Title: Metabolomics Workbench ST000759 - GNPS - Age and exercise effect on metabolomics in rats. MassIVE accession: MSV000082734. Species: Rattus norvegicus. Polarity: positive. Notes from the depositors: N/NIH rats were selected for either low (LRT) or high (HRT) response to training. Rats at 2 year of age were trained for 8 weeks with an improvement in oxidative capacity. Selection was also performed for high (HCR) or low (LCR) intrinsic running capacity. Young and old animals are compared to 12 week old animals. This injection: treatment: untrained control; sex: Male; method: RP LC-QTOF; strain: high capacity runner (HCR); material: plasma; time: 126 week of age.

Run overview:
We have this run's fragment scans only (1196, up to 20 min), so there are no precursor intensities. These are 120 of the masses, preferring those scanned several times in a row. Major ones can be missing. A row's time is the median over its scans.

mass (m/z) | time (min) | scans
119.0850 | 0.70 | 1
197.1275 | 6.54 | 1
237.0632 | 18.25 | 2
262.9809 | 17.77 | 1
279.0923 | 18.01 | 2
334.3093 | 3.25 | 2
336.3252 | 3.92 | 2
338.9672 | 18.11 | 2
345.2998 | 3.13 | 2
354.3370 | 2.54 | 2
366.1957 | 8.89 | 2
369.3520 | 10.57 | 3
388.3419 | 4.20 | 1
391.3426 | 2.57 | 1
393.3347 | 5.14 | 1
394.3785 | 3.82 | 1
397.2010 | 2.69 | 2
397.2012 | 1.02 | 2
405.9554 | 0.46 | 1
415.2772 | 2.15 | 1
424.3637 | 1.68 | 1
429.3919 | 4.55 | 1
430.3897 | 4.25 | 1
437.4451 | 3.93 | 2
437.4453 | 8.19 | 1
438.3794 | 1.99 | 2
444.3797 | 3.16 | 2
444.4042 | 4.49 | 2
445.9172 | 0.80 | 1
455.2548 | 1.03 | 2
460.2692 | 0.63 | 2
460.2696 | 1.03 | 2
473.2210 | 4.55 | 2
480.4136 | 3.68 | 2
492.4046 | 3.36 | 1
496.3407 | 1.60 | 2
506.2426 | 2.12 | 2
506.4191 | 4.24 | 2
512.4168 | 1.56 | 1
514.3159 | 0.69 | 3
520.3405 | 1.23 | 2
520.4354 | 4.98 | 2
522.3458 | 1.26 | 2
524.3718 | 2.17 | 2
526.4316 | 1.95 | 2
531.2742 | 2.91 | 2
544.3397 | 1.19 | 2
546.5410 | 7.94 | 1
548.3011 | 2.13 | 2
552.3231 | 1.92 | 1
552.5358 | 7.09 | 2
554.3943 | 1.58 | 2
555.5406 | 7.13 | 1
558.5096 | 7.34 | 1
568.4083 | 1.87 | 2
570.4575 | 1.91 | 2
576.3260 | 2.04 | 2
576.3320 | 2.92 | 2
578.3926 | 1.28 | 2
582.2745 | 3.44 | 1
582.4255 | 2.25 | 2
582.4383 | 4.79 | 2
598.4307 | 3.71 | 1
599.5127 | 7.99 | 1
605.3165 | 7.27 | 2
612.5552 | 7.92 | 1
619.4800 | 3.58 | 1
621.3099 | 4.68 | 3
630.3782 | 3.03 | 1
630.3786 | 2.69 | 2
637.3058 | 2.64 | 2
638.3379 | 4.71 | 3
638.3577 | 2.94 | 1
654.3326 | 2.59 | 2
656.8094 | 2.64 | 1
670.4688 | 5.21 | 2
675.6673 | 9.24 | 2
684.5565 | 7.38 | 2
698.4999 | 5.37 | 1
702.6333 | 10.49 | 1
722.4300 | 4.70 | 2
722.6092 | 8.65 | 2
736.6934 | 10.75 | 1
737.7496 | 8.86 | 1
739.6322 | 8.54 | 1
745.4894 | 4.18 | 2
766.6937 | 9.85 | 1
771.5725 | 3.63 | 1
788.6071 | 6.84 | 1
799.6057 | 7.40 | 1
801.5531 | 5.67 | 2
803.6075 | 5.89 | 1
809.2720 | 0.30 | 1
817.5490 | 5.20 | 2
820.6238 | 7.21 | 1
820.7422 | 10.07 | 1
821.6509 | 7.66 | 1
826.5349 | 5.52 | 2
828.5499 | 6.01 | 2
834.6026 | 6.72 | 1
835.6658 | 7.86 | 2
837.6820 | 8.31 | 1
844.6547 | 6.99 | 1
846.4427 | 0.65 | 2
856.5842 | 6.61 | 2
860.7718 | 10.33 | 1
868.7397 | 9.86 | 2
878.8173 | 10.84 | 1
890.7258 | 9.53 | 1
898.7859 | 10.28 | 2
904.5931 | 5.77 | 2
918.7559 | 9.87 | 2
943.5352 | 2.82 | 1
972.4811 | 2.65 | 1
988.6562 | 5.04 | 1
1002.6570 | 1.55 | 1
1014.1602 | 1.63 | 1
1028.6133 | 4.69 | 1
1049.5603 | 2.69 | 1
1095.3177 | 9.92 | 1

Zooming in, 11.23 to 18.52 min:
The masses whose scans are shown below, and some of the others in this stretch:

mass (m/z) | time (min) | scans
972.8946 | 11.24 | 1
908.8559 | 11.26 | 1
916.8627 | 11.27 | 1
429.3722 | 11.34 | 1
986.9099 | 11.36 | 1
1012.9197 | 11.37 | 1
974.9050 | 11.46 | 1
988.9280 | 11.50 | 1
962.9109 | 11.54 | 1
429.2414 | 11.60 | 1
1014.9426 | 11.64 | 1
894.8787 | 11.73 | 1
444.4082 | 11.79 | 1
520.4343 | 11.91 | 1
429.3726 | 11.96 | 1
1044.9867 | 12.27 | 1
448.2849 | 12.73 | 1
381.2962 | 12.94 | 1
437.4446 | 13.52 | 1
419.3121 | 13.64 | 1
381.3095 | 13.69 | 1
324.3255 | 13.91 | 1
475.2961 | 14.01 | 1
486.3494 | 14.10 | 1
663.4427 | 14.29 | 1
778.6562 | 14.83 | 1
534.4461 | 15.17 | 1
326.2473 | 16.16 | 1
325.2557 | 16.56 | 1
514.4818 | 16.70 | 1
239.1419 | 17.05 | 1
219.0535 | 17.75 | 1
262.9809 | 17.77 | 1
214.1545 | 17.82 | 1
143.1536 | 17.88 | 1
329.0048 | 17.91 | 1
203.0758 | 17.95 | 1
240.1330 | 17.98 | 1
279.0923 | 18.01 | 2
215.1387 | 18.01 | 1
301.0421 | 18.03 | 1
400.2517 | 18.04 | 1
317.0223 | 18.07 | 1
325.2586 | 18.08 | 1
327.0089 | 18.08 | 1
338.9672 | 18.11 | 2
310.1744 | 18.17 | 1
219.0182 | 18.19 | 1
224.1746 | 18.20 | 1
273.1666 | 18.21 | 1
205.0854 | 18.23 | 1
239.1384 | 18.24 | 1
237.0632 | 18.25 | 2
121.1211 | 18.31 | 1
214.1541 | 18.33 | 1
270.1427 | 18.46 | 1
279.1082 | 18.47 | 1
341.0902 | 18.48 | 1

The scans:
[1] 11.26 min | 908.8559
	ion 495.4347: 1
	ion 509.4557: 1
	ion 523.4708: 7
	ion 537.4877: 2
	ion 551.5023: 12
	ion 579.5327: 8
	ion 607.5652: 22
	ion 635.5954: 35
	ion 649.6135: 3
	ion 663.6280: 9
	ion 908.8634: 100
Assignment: Ion formula probably C57H112NO6+.

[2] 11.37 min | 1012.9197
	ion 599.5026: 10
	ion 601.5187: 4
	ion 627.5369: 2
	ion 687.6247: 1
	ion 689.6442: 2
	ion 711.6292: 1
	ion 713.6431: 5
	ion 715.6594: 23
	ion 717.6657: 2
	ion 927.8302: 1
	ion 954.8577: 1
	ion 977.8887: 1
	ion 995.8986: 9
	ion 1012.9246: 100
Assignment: Ion formula probably C65H122NO6+.
Fragment ions:
- 599.5026 = C39H67O4+
- 601.5187 = C39H69O4+
- 627.5369 = C41H71O4+
- 689.6442 = C45H85O4+
- 713.6431 = C47H85O4+
- 715.6594 = C47H87O4+
- 995.8986 = C65H119O6+ (NH3 lost)
- 1012.9246 = C65H122NO6+ (precursor)

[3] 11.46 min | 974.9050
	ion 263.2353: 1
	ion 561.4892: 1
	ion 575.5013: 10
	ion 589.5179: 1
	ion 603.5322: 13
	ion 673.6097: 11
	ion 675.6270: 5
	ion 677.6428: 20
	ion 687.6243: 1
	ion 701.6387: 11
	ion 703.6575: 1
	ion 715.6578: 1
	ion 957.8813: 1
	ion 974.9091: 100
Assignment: Likely formula C62H116O6 ([M+NH4]+, ion C62H120NO6+). (p = 0.94). Likely class: Glycerolipids.
Fragment ions:
- 575.5013 = C37H67O4+
- 589.5179 = C38H69O4+
- 603.5322 = C39H71O4+
- 673.6097 = C44H81O4+
- 675.6270 = C44H83O4+
- 677.6428 = C44H85O4+
- 974.9091 = C62H120NO6+ (precursor)

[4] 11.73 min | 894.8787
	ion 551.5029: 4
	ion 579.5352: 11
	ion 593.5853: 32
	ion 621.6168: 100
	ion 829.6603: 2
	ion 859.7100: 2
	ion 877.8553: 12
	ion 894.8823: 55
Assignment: Ion formula probably C57H116NO5+.
Fragment ions:
- 593.5853 = C39H77O3+
- 621.6168 = C41H81O3+
- 877.8553 = C57H113O5+ (NH3 lost)
- 894.8823 = C57H116NO5+ (precursor)

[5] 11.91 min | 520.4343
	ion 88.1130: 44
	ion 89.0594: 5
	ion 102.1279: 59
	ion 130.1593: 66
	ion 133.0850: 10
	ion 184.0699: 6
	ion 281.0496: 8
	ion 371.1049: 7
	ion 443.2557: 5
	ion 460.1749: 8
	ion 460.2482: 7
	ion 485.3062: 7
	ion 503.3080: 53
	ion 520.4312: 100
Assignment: By mass alone: 130.1593 C8H20N+, 102.1279 C6H16N+, 89.0594 C4H9O2+, 88.1130 C5H14N+.

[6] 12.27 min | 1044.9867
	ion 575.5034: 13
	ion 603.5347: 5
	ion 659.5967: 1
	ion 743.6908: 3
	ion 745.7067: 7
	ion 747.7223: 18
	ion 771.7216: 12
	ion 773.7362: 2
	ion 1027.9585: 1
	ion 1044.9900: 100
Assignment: Likely formula C67H126O6 ([M+NH4]+, ion C67H130NO6+). (p = 0.96).
Fragment ions:
- 575.5034 = C37H67O4+
- 603.5347 = C39H71O4+
- 743.6908 = C49H91O4+
- 745.7067 = C49H93O4+
- 747.7223 = C49H95O4+
- 771.7216 = C51H95O4+
- 773.7362 = C51H97O4+
- 1027.9585 = C67H127O6+ (NH3 lost)
- 1044.9900 = C67H130NO6+ (precursor)

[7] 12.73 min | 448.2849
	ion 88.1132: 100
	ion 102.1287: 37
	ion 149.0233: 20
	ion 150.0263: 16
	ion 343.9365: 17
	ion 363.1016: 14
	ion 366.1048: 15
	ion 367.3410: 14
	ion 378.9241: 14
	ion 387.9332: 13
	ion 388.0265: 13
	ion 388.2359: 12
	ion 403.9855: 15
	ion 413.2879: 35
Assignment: By mass alone: 102.1287 C6H16N+, 88.1132 C5H14N+.

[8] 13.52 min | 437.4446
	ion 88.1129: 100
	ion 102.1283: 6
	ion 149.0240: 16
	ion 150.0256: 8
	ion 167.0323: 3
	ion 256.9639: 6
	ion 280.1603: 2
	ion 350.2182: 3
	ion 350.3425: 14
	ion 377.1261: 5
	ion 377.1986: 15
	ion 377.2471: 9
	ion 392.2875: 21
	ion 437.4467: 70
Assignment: By mass alone: 102.1283 C6H16N+, 88.1129 C5H14N+.

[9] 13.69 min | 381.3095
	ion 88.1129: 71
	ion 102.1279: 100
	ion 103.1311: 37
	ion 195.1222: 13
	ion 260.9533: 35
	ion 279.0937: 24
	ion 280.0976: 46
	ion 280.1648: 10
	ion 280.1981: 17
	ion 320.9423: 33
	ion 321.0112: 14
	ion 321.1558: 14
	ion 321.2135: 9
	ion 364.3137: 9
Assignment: By mass alone: 102.1279 C6H16N+, 88.1129 C5H14N+.

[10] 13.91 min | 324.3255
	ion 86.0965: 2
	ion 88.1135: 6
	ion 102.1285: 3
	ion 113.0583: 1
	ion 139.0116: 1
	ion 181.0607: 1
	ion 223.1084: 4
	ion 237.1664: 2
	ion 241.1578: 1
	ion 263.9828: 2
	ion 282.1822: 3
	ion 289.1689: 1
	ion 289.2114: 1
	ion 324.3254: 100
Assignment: By mass alone: 102.1285 C6H16N+, 86.0965 C5H12N+. Possible markers: 86.0965 (leucine or isoleucine immonium).

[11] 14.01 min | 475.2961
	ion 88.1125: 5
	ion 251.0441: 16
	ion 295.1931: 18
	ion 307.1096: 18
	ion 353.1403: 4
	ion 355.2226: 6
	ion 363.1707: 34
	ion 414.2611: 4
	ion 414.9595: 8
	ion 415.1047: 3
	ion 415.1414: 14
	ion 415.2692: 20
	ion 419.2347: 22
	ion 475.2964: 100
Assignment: Precursor loses C4H8 to 419.2347. By mass alone: 88.1125 C5H14N+.

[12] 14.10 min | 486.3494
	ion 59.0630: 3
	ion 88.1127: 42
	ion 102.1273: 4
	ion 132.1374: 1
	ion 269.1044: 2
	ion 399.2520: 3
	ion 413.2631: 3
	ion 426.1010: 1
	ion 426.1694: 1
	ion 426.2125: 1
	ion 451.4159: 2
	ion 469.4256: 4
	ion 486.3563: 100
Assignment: By mass alone: 102.1273 C6H16N+, 88.1127 C5H14N+. Candidate ion formulas, none certain: C30H49NO2P+ 0.10.

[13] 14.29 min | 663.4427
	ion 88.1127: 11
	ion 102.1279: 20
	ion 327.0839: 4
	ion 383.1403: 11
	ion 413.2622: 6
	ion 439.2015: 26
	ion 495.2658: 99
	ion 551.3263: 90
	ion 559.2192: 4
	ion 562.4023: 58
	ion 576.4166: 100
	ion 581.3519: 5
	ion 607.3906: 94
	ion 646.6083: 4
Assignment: By mass alone: 102.1279 C6H16N+, 88.1127 C5H14N+.

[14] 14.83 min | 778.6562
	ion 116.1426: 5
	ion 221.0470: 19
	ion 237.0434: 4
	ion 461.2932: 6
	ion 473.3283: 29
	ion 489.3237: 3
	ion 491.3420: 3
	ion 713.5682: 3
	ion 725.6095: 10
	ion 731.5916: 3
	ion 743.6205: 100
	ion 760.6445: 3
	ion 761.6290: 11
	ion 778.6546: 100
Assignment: Precursor loses NH3 to 761.6290, H2O + NH3 to 743.6205.

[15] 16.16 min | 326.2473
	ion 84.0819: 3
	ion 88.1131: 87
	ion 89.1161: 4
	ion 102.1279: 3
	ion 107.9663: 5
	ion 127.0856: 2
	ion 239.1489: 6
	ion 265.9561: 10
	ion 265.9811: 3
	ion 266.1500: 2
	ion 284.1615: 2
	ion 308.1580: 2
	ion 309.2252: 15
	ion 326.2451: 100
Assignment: By mass alone: 88.1131 C5H14N+. Candidate ion formulas, none certain: C22H32NO+ 0.35.

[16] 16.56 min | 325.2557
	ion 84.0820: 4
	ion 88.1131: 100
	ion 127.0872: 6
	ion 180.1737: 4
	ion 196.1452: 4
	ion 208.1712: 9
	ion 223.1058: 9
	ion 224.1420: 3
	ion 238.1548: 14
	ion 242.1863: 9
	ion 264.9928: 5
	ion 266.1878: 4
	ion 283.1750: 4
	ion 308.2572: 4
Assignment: By mass alone: 88.1131 C5H14N+.

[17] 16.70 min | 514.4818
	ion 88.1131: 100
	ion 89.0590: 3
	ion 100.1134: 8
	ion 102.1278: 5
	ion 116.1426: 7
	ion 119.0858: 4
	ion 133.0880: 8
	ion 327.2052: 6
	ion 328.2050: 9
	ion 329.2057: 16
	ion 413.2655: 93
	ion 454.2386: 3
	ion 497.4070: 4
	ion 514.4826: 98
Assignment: By mass alone: 116.1426 C7H18N+, 102.1278 C6H16N+, 88.1131 C5H14N+.

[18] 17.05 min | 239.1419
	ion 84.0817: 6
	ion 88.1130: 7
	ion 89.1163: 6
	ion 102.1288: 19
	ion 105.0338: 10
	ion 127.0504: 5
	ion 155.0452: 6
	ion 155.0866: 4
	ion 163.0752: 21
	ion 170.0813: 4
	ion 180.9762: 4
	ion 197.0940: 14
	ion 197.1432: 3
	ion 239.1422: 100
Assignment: Precursor loses C3H6 to 197.0940. By mass alone: 102.1288 C6H16N+, 88.1130 C5H14N+, 84.0817 C5H10N+. Possible markers: 84.0817 (lysine or pipecolate immonium).

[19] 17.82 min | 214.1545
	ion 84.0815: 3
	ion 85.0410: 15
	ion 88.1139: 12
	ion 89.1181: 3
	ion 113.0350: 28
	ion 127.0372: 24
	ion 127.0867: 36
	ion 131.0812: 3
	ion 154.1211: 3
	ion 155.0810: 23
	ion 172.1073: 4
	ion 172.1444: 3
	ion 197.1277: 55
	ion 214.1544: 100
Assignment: Ion formula probably C10H20N3O2+. (p = 0.74).
Fragment ions:
- 84.0815 = C5H10N+
- 113.0350 = C4H5N2O2+
- 127.0867 = C6H11N2O+ (C4H9NO lost)
- 131.0812 = C5H11N2O2+ (C5H9N lost)
- 155.0810 = C7H11N2O2+ (C3H9N lost)
- 172.1073 = C7H14N3O2+ (C3H6 lost)
- 172.1444 = C8H18N3O+ (C2H2O lost)
- 197.1277 = C10H17N2O2+ (NH3 lost)
- 214.1544 = C10H20N3O2+ (precursor)

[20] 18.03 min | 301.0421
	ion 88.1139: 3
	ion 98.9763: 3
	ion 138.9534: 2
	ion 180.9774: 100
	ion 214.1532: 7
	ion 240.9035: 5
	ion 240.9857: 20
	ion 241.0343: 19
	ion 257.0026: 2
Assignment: Reads as inorganic or metal-containing ion. (p = 0.80)

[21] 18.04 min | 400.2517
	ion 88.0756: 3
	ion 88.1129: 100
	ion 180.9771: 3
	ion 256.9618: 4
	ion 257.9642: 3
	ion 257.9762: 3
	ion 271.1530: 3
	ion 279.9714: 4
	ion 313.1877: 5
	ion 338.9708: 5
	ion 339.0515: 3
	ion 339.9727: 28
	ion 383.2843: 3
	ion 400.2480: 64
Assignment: By mass alone: 88.1129 C5H14N+. Candidate ion formulas, none certain: C21H38NO4S+ 0.14.

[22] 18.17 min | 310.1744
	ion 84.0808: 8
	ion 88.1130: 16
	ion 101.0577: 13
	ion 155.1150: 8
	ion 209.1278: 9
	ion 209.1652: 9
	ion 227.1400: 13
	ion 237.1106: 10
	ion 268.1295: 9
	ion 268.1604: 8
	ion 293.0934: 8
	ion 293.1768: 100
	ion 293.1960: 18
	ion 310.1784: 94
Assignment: By mass alone: 88.1130 C5H14N+, 84.0808 C5H10N+.

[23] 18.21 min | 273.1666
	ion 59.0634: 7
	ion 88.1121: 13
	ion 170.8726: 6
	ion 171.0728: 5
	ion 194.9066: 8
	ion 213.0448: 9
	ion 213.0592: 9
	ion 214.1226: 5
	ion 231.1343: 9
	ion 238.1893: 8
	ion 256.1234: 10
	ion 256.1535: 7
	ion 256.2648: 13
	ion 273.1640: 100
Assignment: By mass alone: 88.1121 C5H14N+.

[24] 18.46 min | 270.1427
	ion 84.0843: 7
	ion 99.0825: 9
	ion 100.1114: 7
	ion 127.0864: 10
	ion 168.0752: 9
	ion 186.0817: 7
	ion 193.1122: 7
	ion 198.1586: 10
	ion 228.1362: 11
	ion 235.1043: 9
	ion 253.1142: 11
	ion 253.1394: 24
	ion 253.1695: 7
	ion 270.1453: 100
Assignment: By mass alone: 100.1114 C6H14N+.

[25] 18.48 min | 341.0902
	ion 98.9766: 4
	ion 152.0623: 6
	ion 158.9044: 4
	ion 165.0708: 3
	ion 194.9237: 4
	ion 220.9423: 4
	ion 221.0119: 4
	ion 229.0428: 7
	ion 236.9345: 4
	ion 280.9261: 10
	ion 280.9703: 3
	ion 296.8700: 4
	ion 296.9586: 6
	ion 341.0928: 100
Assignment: Not annotated.

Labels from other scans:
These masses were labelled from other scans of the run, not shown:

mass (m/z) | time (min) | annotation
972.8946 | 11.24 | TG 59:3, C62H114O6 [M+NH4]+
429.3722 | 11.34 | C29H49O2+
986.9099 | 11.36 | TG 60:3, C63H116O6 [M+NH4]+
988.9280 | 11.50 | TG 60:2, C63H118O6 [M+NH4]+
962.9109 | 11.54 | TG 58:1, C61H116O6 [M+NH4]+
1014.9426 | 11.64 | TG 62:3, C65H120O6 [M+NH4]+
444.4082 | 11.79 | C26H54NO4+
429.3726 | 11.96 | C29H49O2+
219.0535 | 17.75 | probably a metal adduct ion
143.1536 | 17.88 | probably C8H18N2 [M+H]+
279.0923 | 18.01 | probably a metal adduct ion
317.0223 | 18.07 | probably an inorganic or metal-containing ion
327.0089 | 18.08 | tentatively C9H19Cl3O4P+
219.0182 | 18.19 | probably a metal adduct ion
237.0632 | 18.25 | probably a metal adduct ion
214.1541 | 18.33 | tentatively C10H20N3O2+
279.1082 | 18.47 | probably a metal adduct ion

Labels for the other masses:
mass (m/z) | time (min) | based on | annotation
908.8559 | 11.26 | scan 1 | perhaps an isotope peak of C57H112NO6+
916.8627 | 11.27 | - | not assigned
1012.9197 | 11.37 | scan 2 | tentatively C65H122NO6+
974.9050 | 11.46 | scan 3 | probably C62H116O6 [M+NH4]+
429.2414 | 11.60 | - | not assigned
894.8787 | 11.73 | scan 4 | tentatively C57H116NO5+
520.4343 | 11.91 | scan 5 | not assigned
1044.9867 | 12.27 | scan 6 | probably C67H126O6 [M+NH4]+
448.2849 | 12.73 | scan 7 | not assigned
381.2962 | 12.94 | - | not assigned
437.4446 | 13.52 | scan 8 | not assigned
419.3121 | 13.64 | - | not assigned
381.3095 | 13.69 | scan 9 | not assigned
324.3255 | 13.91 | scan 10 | not assigned
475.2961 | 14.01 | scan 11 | not assigned
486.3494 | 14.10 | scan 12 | not assigned
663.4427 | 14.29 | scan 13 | not assigned
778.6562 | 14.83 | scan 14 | not assigned
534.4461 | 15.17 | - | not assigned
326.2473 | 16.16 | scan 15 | not assigned
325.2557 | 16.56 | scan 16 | not assigned
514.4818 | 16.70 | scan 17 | not assigned
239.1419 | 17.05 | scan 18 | not assigned
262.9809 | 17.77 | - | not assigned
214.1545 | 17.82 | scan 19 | tentatively C10H20N3O2+
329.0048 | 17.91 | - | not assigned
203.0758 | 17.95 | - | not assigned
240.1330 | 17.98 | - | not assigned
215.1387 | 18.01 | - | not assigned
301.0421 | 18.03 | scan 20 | probably an inorganic or metal-containing ion
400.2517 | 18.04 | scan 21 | not assigned
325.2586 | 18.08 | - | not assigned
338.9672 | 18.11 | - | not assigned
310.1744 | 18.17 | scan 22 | not assigned
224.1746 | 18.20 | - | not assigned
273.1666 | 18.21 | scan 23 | not assigned
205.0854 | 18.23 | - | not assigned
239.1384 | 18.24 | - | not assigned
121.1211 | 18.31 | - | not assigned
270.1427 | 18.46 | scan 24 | not assigned
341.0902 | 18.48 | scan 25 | not assigned